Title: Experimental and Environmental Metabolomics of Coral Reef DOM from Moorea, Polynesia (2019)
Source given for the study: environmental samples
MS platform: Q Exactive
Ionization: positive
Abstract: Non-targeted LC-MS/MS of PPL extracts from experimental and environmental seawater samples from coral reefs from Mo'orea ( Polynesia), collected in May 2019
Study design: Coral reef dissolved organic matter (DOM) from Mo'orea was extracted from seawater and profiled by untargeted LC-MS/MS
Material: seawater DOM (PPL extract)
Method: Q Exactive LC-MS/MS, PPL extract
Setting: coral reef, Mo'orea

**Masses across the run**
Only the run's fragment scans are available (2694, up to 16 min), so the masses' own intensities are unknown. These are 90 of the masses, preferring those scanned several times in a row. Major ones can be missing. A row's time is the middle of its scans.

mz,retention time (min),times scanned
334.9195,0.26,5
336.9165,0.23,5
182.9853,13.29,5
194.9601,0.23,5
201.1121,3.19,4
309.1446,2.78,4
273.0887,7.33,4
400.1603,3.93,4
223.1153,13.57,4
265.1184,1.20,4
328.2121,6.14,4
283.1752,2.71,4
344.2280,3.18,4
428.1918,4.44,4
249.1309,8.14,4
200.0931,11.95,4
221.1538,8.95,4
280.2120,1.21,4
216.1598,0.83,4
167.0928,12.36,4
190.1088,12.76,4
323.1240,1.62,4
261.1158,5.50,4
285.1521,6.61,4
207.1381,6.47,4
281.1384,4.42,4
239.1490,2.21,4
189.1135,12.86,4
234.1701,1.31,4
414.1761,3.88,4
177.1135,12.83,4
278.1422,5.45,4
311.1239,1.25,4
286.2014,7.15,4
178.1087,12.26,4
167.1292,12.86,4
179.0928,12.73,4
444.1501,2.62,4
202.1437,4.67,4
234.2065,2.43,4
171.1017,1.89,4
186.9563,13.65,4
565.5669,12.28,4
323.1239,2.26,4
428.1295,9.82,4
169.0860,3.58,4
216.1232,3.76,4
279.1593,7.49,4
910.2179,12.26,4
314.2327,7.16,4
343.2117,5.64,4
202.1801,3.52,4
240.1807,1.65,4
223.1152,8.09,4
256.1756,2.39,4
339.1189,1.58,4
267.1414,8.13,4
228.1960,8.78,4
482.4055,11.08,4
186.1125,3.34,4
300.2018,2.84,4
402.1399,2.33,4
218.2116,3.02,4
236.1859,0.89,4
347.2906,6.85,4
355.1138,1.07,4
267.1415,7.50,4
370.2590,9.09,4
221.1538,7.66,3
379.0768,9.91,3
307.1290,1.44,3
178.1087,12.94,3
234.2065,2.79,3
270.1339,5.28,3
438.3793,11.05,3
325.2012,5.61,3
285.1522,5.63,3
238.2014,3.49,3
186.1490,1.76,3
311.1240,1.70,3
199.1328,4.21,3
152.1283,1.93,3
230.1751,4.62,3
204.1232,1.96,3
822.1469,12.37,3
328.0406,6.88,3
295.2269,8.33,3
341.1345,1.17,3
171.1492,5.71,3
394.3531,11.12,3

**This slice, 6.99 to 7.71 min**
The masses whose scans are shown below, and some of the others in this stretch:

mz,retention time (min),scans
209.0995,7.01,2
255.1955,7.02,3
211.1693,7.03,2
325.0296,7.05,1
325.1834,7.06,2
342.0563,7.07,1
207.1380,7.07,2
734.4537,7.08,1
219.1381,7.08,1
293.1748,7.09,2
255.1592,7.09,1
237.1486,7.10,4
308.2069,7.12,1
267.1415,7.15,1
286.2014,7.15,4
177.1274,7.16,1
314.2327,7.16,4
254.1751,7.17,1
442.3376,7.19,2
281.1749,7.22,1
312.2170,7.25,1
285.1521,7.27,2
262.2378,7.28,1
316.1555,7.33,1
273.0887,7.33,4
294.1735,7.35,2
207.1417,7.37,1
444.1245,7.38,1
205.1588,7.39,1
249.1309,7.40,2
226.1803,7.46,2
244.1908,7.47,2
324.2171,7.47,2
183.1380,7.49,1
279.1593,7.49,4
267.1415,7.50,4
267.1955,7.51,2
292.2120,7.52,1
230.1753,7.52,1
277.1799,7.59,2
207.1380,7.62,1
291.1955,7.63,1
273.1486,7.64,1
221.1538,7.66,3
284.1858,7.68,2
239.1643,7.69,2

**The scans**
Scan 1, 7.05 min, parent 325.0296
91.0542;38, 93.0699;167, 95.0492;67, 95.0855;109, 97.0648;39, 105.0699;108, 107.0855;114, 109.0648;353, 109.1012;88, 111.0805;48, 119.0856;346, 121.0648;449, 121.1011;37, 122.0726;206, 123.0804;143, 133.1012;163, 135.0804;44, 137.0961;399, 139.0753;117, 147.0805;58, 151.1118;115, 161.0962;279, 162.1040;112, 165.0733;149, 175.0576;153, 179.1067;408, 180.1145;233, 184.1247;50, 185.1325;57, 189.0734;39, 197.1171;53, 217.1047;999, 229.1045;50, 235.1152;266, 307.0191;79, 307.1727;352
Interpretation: Low-mass fragments fit 121.0648 C8H9O+, 119.0856 C9H11+, 109.1012 C8H13+, 109.0648 C7H9O+, 107.0855 C8H11+, 105.0699 C8H9+, 95.0855 C7H11+, 95.0492 C6H7O+, 93.0699 C7H9+.

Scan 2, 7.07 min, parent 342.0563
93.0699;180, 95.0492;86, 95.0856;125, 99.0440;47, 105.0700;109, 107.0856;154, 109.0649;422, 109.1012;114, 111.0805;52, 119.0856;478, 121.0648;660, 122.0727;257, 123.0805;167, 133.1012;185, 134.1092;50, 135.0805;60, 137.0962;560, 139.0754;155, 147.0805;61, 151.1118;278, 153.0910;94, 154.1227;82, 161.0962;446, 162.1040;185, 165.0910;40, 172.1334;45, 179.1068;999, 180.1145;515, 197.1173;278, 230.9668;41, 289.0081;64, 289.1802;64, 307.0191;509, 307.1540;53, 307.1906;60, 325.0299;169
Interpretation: Candidate ion formulas, none certain: C15H17ClNO4S+, score 0.40. Neutral losses: NH3 to 325.0299, H2O + NH3 to 307.0191. Low-mass fragments fit 139.0754 C8H11O2+, 137.0962 C9H13O+, 135.0805 C9H11O+, 121.0648 C8H9O+, 119.0856 C9H11+, 111.0805 C7H11O+, 109.1012 C8H13+, 109.0649 C7H9O+, 107.0856 C8H11+, 105.0700 C8H9+, 95.0856 C7H11+, 95.0492 C6H7O+, 93.0699 C7H9+.

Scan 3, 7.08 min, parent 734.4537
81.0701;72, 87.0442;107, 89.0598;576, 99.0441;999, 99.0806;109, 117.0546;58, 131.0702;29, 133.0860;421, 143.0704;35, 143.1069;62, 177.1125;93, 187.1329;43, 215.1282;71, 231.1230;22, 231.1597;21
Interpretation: C33H68NO16+; most likely C33H64O16 as [M+NH4]+. No structure assigned.
Peaks:
m/z 81.0701 C6H9+
m/z 87.0442 C4H7O2+
m/z 89.0598 C4H9O2+
m/z 99.0441 C5H7O2+
m/z 99.0806 C6H11O+
m/z 117.0546 C5H9O3+
m/z 143.1069 C8H15O2+
m/z 177.1125 C8H17O4+
m/z 187.1329 C10H19O3+
m/z 215.1282 C11H19O4+

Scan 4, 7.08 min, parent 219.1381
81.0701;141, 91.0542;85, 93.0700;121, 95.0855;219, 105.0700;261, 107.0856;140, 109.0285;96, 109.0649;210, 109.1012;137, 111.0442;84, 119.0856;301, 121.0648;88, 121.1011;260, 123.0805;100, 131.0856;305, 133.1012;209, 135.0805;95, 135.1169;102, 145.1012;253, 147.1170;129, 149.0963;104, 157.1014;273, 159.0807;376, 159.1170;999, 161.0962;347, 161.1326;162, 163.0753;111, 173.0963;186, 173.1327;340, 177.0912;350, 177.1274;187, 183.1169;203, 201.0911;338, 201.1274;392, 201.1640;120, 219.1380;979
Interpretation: Composition C14H19O2+; not identified further.
Peaks:
m/z 81.0701 C6H9+
m/z 91.0542 C7H7+
m/z 93.0700 C7H9+
m/z 95.0855 C7H11+
m/z 105.0700 C8H9+
m/z 107.0856 C8H11+
m/z 109.0285 C6H5O2+
m/z 109.0649 C7H9O+
m/z 109.1012 C8H13+
m/z 111.0442 C6H7O2+
m/z 119.0856 C9H11+
m/z 121.0648 C8H9O+ loss of C6H10O
m/z 131.0856 C10H11+ loss of C4H8O2
m/z 135.0805 C9H11O+ loss of C5H8O
m/z 135.1169 C10H15+ loss of C4H4O2
m/z 145.1012 C11H13+ loss of C3H6O2
m/z 147.1170 C11H15+ loss of C3H4O2
m/z 149.0963 C10H13O+ loss of C4H6O
m/z 157.1014 C12H13+ loss of C2H6O2
m/z 159.0807 C11H11O+ loss of C3H8O
m/z 159.1170 C12H15+ loss of C2H4O2
m/z 161.0962 C11H13O+ loss of C3H6O
m/z 161.1326 C12H17+ loss of C2H2O2
m/z 163.0753 C10H11O2+ loss of C4H8
m/z 173.0963 C12H13O+ loss of C2H6O
m/z 173.1327 C13H17+ loss of CH2O2
m/z 177.0912 C11H13O2+ loss of C3H6
m/z 177.1274 C12H17O+ loss of C2H2O
m/z 183.1169 C14H15+ loss of 2 H2O
m/z 201.1274 C14H17O+ loss of H2O
m/z 219.1380 precursor

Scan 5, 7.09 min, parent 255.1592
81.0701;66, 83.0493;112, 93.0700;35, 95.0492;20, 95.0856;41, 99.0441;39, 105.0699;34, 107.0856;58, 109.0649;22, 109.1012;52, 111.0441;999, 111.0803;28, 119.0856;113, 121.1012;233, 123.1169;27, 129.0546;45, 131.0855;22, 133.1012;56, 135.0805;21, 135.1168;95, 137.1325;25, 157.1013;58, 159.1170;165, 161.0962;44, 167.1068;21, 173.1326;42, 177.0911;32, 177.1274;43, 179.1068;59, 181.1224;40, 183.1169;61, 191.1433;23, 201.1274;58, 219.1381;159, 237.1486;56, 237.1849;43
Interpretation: C14H23O4+; most likely C14H22O4 as [M+H]+. No structure assigned.
Peaks:
m/z 81.0701 C6H9+
m/z 83.0493 C5H7O+
m/z 95.0856 C7H11+
m/z 107.0856 C8H11+
m/z 109.1012 C8H13+
m/z 111.0441 C6H7O2+
m/z 119.0856 C9H11+
m/z 129.0546 C6H9O3+
m/z 135.1168 C10H15+
m/z 157.1013 C12H13+
m/z 159.1170 C12H15+
m/z 161.0962 C11H13O+
m/z 173.1326 C13H17+
m/z 177.1274 C12H17O+ loss of C2H6O3
m/z 179.1068 C11H15O2+ loss of C3H8O2
m/z 181.1224 C11H17O2+ loss of C3H6O2
m/z 183.1169 C14H15+
m/z 201.1274 C14H17O+ loss of 3 H2O
m/z 219.1381 C14H19O2+ loss of 2 H2O
m/z 237.1486 C14H21O3+ loss of H2O

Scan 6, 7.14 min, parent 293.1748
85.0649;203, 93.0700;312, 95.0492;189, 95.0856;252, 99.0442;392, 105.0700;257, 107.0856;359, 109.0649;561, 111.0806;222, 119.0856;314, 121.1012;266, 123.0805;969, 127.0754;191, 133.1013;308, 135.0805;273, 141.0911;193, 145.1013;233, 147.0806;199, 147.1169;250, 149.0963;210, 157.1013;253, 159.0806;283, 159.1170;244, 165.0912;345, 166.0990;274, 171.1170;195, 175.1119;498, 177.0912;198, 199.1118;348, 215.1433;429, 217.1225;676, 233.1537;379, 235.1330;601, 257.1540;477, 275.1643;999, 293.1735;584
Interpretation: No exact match. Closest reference: Dihydroartemisinin, CC1CCC2C(C)C(O)OC3OC4(C)CCC1C32OO4 ([M+H-2H2O]+ 249.1485), shifted by +44.0262 (+C2H4O). Ion formula C17H25O4+. The formula is firmer than the structure.
Peaks:
m/z 93.0700 C7H9+
m/z 95.0492 C6H7O+
m/z 95.0856 C7H11+
m/z 105.0700 C8H9+
m/z 107.0856 C8H11+
m/z 109.0649 C7H9O+
m/z 111.0806 C7H11O+
m/z 119.0856 C9H11+
m/z 127.0754 C7H11O2+
m/z 135.0805 C9H11O+
m/z 141.0911 C8H13O2+
m/z 145.1013 C11H13+
m/z 147.0806 C10H11O+
m/z 147.1169 C11H15+
m/z 149.0963 C10H13O+
m/z 157.1013 C12H13+
m/z 165.0912 C10H13O2+
m/z 171.1170 C13H15+
m/z 175.1119 C12H15O+
m/z 177.0912 C11H13O2+
m/z 215.1433 C15H19O+ loss of C2H6O3
m/z 217.1225 C14H17O2+ loss of C3H8O2
m/z 233.1537 C15H21O2+ loss of C2H4O2
m/z 235.1330 C14H19O3+ loss of C3H6O
m/z 257.1540 C17H21O2+ loss of 2 H2O
m/z 275.1643 C17H23O3+ loss of H2O
m/z 293.1735 precursor

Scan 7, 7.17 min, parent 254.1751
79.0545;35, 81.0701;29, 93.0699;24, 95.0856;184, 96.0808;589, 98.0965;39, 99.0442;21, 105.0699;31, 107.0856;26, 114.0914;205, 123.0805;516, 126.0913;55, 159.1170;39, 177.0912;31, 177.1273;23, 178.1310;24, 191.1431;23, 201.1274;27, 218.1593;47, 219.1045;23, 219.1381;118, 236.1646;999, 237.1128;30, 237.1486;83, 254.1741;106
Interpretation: Composition C14H24NO3+; not identified further.
Peaks:
m/z 95.0856 C7H11+
m/z 96.0808 C6H10N+
m/z 114.0914 C6H12NO+
m/z 126.0913 C7H12NO+
m/z 219.1381 C14H19O2+ loss of H2O + NH3
m/z 236.1646 C14H22NO2+ loss of H2O
m/z 237.1486 C14H21O3+ loss of NH3
m/z 254.1741 precursor

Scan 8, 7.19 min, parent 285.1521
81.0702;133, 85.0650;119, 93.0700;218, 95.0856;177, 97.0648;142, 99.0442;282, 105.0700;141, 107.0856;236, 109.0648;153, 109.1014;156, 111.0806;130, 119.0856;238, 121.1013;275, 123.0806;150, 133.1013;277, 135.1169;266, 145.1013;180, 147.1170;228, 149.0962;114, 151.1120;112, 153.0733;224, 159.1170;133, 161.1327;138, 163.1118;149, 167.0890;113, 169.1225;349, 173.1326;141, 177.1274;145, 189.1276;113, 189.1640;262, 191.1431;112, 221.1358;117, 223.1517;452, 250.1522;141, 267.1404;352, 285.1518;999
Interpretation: Composition C15H25O3S+; not identified further.
Peaks:
m/z 81.0702 C6H9+
m/z 85.0650 C5H9O+
m/z 93.0700 C7H9+
m/z 95.0856 C7H11+
m/z 97.0648 C6H9O+
m/z 99.0442 C5H7O2+
m/z 105.0700 C8H9+
m/z 107.0856 C8H11+
m/z 109.0648 C7H9O+
m/z 109.1014 C8H13+
m/z 111.0806 C7H11O+
m/z 119.0856 C9H11+
m/z 135.1169 C10H15+
m/z 145.1013 C11H13+
m/z 147.1170 C11H15+
m/z 149.0962 C10H13O+
m/z 151.1120 C10H15O+
m/z 153.0733 C9H13S+
m/z 159.1170 C12H15+
m/z 161.1327 C12H17+
m/z 163.1118 C11H15O+
m/z 167.0890 C10H15S+
m/z 169.1225 C10H17O2+
m/z 173.1326 C13H17+
m/z 177.1274 C12H17O+
m/z 189.1276 C13H17O+
m/z 189.1640 C14H21+ loss of CH4O3S
m/z 191.1431 C13H19O+ loss of C2H6O2S
m/z 223.1517 C14H23S+ loss of CH2O3
m/z 285.1518 precursor

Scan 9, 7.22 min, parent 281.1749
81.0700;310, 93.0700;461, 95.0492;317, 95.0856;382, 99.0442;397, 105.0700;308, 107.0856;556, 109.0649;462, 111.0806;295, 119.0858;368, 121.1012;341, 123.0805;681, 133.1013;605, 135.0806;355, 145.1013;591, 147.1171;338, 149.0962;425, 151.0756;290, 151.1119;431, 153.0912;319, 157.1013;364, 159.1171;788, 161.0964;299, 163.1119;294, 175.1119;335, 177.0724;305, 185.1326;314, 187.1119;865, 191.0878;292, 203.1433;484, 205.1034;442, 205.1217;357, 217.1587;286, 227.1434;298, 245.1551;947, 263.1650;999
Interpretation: Composition C16H25O4+; not identified further.
Peaks:
m/z 81.0700 C6H9+
m/z 93.0700 C7H9+
m/z 95.0492 C6H7O+
m/z 95.0856 C7H11+
m/z 99.0442 C5H7O2+
m/z 105.0700 C8H9+
m/z 107.0856 C8H11+
m/z 109.0649 C7H9O+
m/z 111.0806 C7H11O+
m/z 119.0858 C9H11+
m/z 135.0806 C9H11O+
m/z 145.1013 C11H13+
m/z 147.1171 C11H15+
m/z 149.0962 C10H13O+
m/z 151.0756 C9H11O2+
m/z 151.1119 C10H15O+
m/z 153.0912 C9H13O2+
m/z 159.1171 C12H15+
m/z 161.0964 C11H13O+
m/z 163.1119 C11H15O+
m/z 175.1119 C12H15O+
m/z 185.1326 C14H17+
m/z 187.1119 C13H15O+
m/z 203.1433 C14H19O+ loss of C2H6O3
m/z 205.1217 C13H17O2+ loss of C3H8O2
m/z 217.1587 C15H21O+ loss of CH2O2 + H2O
m/z 227.1434 C16H19O+ loss of 3 H2O
m/z 263.1650 C16H23O3+ loss of H2O

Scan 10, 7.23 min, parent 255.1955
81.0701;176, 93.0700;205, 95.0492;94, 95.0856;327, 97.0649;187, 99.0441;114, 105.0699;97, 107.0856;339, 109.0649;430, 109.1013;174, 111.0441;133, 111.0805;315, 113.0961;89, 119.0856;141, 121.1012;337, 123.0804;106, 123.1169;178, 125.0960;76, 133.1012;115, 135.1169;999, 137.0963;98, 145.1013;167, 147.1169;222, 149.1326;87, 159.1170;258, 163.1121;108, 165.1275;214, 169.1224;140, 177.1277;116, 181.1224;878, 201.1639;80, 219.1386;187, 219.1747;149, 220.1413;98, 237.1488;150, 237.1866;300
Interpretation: C15H27O3+; most likely C15H26O3 as [M+H]+. No structure assigned.
Peaks:
m/z 81.0701 C6H9+
m/z 93.0700 C7H9+
m/z 95.0492 C6H7O+
m/z 95.0856 C7H11+
m/z 97.0649 C6H9O+
m/z 99.0441 C5H7O2+
m/z 105.0699 C8H9+
m/z 107.0856 C8H11+
m/z 109.0649 C7H9O+
m/z 109.1013 C8H13+
m/z 111.0441 C6H7O2+
m/z 111.0805 C7H11O+
m/z 113.0961 C7H13O+
m/z 119.0856 C9H11+
m/z 123.1169 C9H15+
m/z 125.0960 C8H13O+
m/z 135.1169 C10H15+
m/z 137.0963 C9H13O+
m/z 149.1326 C11H17+
m/z 159.1170 C12H15+
m/z 165.1275 C11H17O+ loss of C4H10O2
m/z 169.1224 C10H17O2+ loss of C5H10O
m/z 177.1277 C12H17O+
m/z 181.1224 C11H17O2+ loss of C4H10O
m/z 201.1639 C15H21+ loss of 3 H2O
m/z 219.1747 C15H23O+ loss of 2 H2O

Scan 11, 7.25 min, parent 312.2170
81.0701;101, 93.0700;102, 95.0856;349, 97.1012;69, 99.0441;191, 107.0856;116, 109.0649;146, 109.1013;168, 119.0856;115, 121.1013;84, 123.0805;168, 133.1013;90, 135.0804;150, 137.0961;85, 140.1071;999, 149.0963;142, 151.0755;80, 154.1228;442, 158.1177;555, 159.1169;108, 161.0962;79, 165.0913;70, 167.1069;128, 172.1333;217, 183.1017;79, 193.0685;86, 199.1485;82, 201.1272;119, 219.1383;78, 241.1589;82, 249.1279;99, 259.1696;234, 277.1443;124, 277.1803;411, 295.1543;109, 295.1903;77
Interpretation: Composition C17H30NO4+; not identified further.
Peaks:
m/z 81.0701 C6H9+
m/z 93.0700 C7H9+
m/z 95.0856 C7H11+
m/z 97.1012 C7H13+
m/z 99.0441 C5H7O2+
m/z 107.0856 C8H11+
m/z 109.0649 C7H9O+
m/z 109.1013 C8H13+
m/z 119.0856 C9H11+
m/z 135.0804 C9H11O+
m/z 137.0961 C9H13O+
m/z 149.0963 C10H13O+
m/z 151.0755 C9H11O2+
m/z 154.1228 C9H16NO+
m/z 158.1177 C8H16NO2+
m/z 159.1169 C12H15+
m/z 161.0962 C11H13O+
m/z 165.0913 C10H13O2+
m/z 167.1069 C10H15O2+
m/z 172.1333 C9H18NO2+
m/z 183.1017 C10H15O3+
m/z 199.1485 C15H19+
m/z 201.1272 C14H17O+
m/z 219.1383 C14H19O2+
m/z 241.1589 C17H21O+
m/z 259.1696 C17H23O2+ loss of 2 H2O + NH3
m/z 277.1803 C17H25O3+ loss of H2O + NH3
m/z 295.1903 C17H27O4+ loss of NH3

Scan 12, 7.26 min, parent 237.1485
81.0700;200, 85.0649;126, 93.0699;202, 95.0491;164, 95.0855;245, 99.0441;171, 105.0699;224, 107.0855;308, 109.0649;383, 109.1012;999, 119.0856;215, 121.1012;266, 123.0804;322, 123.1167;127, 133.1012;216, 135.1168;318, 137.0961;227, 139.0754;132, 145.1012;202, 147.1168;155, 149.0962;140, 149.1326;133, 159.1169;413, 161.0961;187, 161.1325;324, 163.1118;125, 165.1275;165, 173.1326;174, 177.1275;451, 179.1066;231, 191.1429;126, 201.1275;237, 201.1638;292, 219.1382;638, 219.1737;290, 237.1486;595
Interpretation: Composition C14H21O3+; not identified further.
Peaks:
m/z 81.0700 C6H9+
m/z 85.0649 C5H9O+
m/z 93.0699 C7H9+
m/z 95.0491 C6H7O+
m/z 95.0855 C7H11+
m/z 99.0441 C5H7O2+
m/z 105.0699 C8H9+
m/z 107.0855 C8H11+
m/z 109.0649 C7H9O+
m/z 109.1012 C8H13+
m/z 119.0856 C9H11+
m/z 123.1167 C9H15+
m/z 135.1168 C10H15+
m/z 137.0961 C9H13O+
m/z 139.0754 C8H11O2+ loss of C6H10O
m/z 145.1012 C11H13+ loss of C3H8O3
m/z 147.1168 C11H15+ loss of C3H6O3
m/z 149.0962 C10H13O+ loss of C4H8O2
m/z 149.1326 C11H17+ loss of C3H4O3
m/z 159.1169 C12H15+ loss of C2H6O3
m/z 161.0961 C11H13O+ loss of C3H8O2
m/z 161.1325 C12H17+ loss of C2H4O3
m/z 163.1118 C11H15O+ loss of C3H6O2
m/z 165.1275 C11H17O+ loss of C3H4O2
m/z 173.1326 C13H17+ loss of CH2O2 + H2O
m/z 177.1275 C12H17O+ loss of C2H4O2
m/z 179.1066 C11H15O2+ loss of C3H6O
m/z 191.1429 C13H19O+ loss of CH2O2
m/z 201.1275 C14H17O+ loss of 2 H2O
m/z 219.1382 C14H19O2+ loss of H2O
m/z 237.1486 precursor

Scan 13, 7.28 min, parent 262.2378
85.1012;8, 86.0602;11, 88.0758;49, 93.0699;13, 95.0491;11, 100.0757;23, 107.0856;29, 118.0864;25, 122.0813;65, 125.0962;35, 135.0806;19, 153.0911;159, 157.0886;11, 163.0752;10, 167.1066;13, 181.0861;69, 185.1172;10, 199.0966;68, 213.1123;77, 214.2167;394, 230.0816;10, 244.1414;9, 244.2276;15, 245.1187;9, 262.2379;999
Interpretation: Tentative composition C14H32NO3+.
Peaks:
m/z 88.0758 C4H10NO+
m/z 100.0757 C5H10NO+
m/z 107.0856 C8H11+
m/z 118.0864 C5H12NO2+
m/z 122.0813 C4H12NO3+
m/z 125.0962 C8H13O+
m/z 214.2167 C13H28NO+ loss of CH4O2
m/z 262.2379 precursor

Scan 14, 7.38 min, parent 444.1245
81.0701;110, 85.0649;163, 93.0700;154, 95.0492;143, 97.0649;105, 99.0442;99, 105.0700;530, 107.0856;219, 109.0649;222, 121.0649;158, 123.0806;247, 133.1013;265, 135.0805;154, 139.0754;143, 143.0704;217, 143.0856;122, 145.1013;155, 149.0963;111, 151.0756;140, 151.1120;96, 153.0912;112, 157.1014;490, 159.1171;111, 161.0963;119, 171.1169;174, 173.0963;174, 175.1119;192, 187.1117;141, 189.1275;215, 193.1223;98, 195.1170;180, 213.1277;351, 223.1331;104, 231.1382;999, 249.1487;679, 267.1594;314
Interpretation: Candidate ion formulas, none certain: C17H22N3O11+, score 0.32. Low-mass fragments fit 171.1169 C13H15+, 159.1171 C12H15+, 157.1014 C12H13+, 153.0912 C9H13O2+, 151.1120 C10H15O+, 151.0756 C9H11O2+, 149.0963 C10H13O+, 145.1013 C11H13+, 143.0856 C11H11+, 143.0704 C7H11O3+, 139.0754 C8H11O2+, 135.0805 C9H11O+, 121.0649 C8H9O+, 109.0649 C7H9O+, 107.0856 C8H11+, 105.0700 C8H9+, 99.0442 C5H7O2+, 97.0649 C6H9O+, 95.0492 C6H7O+, 93.0700 C7H9+, 85.0649 C5H9O+, 81.0701 C6H9+.

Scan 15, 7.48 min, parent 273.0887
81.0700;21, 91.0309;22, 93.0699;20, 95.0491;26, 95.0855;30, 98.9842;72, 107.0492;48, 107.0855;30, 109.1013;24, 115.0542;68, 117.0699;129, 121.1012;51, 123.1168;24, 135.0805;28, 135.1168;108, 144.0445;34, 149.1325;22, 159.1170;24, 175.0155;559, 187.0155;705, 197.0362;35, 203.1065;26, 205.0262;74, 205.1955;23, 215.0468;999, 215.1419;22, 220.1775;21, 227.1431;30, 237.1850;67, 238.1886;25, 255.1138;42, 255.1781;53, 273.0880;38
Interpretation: Tentative composition C12H18O5P+.
Peaks:
m/z 98.9842 H4O4P+
m/z 107.0492 C7H7O+
m/z 115.0542 C9H7+
m/z 117.0699 C9H9+
m/z 135.1168 C10H15+
m/z 175.0155 C6H8O4P+ loss of C6H10O
m/z 187.0155 C7H8O4P+ loss of C5H10O
m/z 205.0262 C7H10O5P+ loss of C5H8
m/z 215.0468 C9H12O4P+ loss of C3H6O
m/z 273.0880 precursor

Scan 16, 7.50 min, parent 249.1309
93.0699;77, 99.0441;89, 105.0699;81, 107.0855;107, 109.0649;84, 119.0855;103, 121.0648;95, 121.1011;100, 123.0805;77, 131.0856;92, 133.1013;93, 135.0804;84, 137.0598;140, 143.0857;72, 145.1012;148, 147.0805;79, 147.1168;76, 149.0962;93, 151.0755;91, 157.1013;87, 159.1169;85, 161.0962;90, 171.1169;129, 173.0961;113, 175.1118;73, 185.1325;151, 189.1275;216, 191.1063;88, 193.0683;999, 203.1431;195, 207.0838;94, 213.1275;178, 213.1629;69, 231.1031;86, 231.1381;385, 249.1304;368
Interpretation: Tentative composition C15H21OS+. Another ion of the same compound would help confirm this.
Peaks:
m/z 93.0699 C7H9+
m/z 105.0699 C8H9+
m/z 107.0855 C8H11+
m/z 109.0649 C7H9O+
m/z 119.0855 C9H11+
m/z 121.0648 C8H9O+
m/z 131.0856 C10H11+
m/z 135.0804 C9H11O+
m/z 143.0857 C11H11+
m/z 145.1012 C11H13+
m/z 147.0805 C10H11O+
m/z 147.1168 C11H15+
m/z 149.0962 C10H13O+
m/z 157.1013 C12H13+ loss of C3H8OS
m/z 159.1169 C12H15+ loss of C3H6OS
m/z 161.0962 C11H13O+ loss of C4H8S
m/z 171.1169 C13H15+ loss of C2H6OS
m/z 173.0961 C12H13O+ loss of C3H8S
m/z 175.1118 C12H15O+ loss of C3H6S
m/z 185.1325 C14H17+ loss of CH4OS
m/z 189.1275 C13H17O+ loss of C2H4S
m/z 193.0683 C11H13OS+ loss of C4H8
m/z 203.1431 C14H19O+ loss of CH2S
m/z 207.0838 C12H15OS+ loss of C3H6
m/z 213.1275 C15H17O+
m/z 249.1304 precursor

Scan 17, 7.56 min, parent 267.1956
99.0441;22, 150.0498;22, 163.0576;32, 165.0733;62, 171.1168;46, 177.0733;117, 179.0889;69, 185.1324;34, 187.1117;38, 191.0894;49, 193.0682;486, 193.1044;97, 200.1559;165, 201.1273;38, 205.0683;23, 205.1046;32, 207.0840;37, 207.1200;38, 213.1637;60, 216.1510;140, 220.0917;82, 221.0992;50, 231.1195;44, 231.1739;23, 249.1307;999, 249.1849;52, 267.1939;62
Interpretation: C16H27O3+; most likely C16H26O3 as [M+H]+. No structure assigned. Some main peaks are unassigned, so the spectrum may be mixed.

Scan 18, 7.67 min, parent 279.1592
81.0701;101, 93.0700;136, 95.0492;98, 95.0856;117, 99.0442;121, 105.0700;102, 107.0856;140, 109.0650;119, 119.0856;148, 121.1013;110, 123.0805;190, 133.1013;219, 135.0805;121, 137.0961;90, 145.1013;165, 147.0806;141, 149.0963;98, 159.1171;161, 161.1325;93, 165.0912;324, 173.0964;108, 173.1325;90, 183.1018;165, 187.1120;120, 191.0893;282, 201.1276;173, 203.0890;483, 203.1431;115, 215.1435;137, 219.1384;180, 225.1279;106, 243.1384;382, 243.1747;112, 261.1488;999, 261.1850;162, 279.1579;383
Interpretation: C16H23O4+; most likely C16H22O4 as [M+H]+. No structure assigned.
Peaks:
m/z 81.0701 C6H9+
m/z 93.0700 C7H9+
m/z 95.0492 C6H7O+
m/z 95.0856 C7H11+
m/z 99.0442 C5H7O2+
m/z 105.0700 C8H9+
m/z 107.0856 C8H11+
m/z 109.0650 C7H9O+
m/z 119.0856 C9H11+
m/z 135.0805 C9H11O+
m/z 137.0961 C9H13O+
m/z 145.1013 C11H13+
m/z 147.0806 C10H11O+
m/z 149.0963 C10H13O+
m/z 159.1171 C12H15+
m/z 161.1325 C12H17+
m/z 165.0912 C10H13O2+
m/z 173.0964 C12H13O+
m/z 173.1325 C13H17+
m/z 183.1018 C10H15O3+ loss of C6H8O
m/z 187.1120 C13H15O+ loss of C3H8O3
m/z 201.1276 C14H17O+ loss of C2H6O3
m/z 203.1431 C14H19O+ loss of C2H4O3
m/z 215.1435 C15H19O+ loss of CH2O2 + H2O
m/z 219.1384 C14H19O2+ loss of C2H4O2
m/z 225.1279 C16H17O+ loss of 3 H2O
m/z 243.1384 C16H19O2+ loss of 2 H2O
m/z 261.1488 C16H21O3+ loss of H2O
m/z 279.1579 precursor

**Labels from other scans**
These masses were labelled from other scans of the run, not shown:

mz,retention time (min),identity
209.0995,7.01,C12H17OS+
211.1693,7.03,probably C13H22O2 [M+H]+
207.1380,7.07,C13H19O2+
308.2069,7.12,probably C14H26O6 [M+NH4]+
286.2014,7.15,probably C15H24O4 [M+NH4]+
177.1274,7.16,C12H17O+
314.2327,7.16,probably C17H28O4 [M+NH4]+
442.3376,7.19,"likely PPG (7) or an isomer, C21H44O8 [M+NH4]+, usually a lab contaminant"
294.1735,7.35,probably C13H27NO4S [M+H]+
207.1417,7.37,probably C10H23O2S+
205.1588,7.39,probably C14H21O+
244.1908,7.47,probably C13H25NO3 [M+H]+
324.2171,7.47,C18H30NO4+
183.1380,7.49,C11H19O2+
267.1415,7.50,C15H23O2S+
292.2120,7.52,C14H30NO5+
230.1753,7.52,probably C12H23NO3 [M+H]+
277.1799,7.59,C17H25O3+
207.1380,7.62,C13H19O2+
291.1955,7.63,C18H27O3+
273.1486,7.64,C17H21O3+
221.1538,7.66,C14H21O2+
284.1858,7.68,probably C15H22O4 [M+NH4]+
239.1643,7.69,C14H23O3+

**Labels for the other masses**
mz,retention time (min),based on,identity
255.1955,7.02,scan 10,probably C15H26O3 [M+H]+
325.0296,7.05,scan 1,not assigned
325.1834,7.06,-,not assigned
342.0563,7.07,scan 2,not assigned
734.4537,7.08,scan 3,"probably C33H64O16 [M+NH4]+, in a PEG-type series, so probably a contaminant"
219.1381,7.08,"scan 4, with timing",probably [M+H-2H2O]+ of the molecule that gives 255.1592 (C14H22O4)
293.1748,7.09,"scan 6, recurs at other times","C17H25O4+ (perhaps background, or a peak's tail)"
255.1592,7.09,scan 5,probably C14H22O4 [M+H]+
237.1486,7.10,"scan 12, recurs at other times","C14H21O3+ (perhaps background, or a peak's tail)"
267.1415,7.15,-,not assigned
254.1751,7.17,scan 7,C14H24NO3+
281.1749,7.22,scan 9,C16H25O4+
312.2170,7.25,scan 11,C17H30NO4+
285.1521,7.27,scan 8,C15H25O3S+
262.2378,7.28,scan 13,tentatively C14H32NO3+
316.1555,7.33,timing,probably [M+Na]+ of the molecule that gives 294.1735 (C13H27NO4S)
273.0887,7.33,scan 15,tentatively C12H18O5P+
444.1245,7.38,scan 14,not assigned
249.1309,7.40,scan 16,tentatively C15H21OS+
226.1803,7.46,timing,probably [M+H-H2O]+ of the molecule that gives 244.1908 (C13H25NO3)
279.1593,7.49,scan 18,probably C16H22O4 [M+H]+
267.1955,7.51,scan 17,probably C16H26O3 [M+H]+ (the spectrum may be mixed)

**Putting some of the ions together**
- At 7.09 min, 2 masses probably come from one molecule, C14H22O4: 255.1592 [M+H]+ and 219.1381 [M+H-2H2O]+.
- At 7.35 min, 2 masses probably come from one molecule, C13H27NO4S: 294.1735 [M+H]+ and 316.1555 [M+Na]+.
- At 7.47 min, 2 masses probably come from one molecule, C13H25NO3: 244.1908 [M+H]+ and 226.1803 [M+H-H2O]+.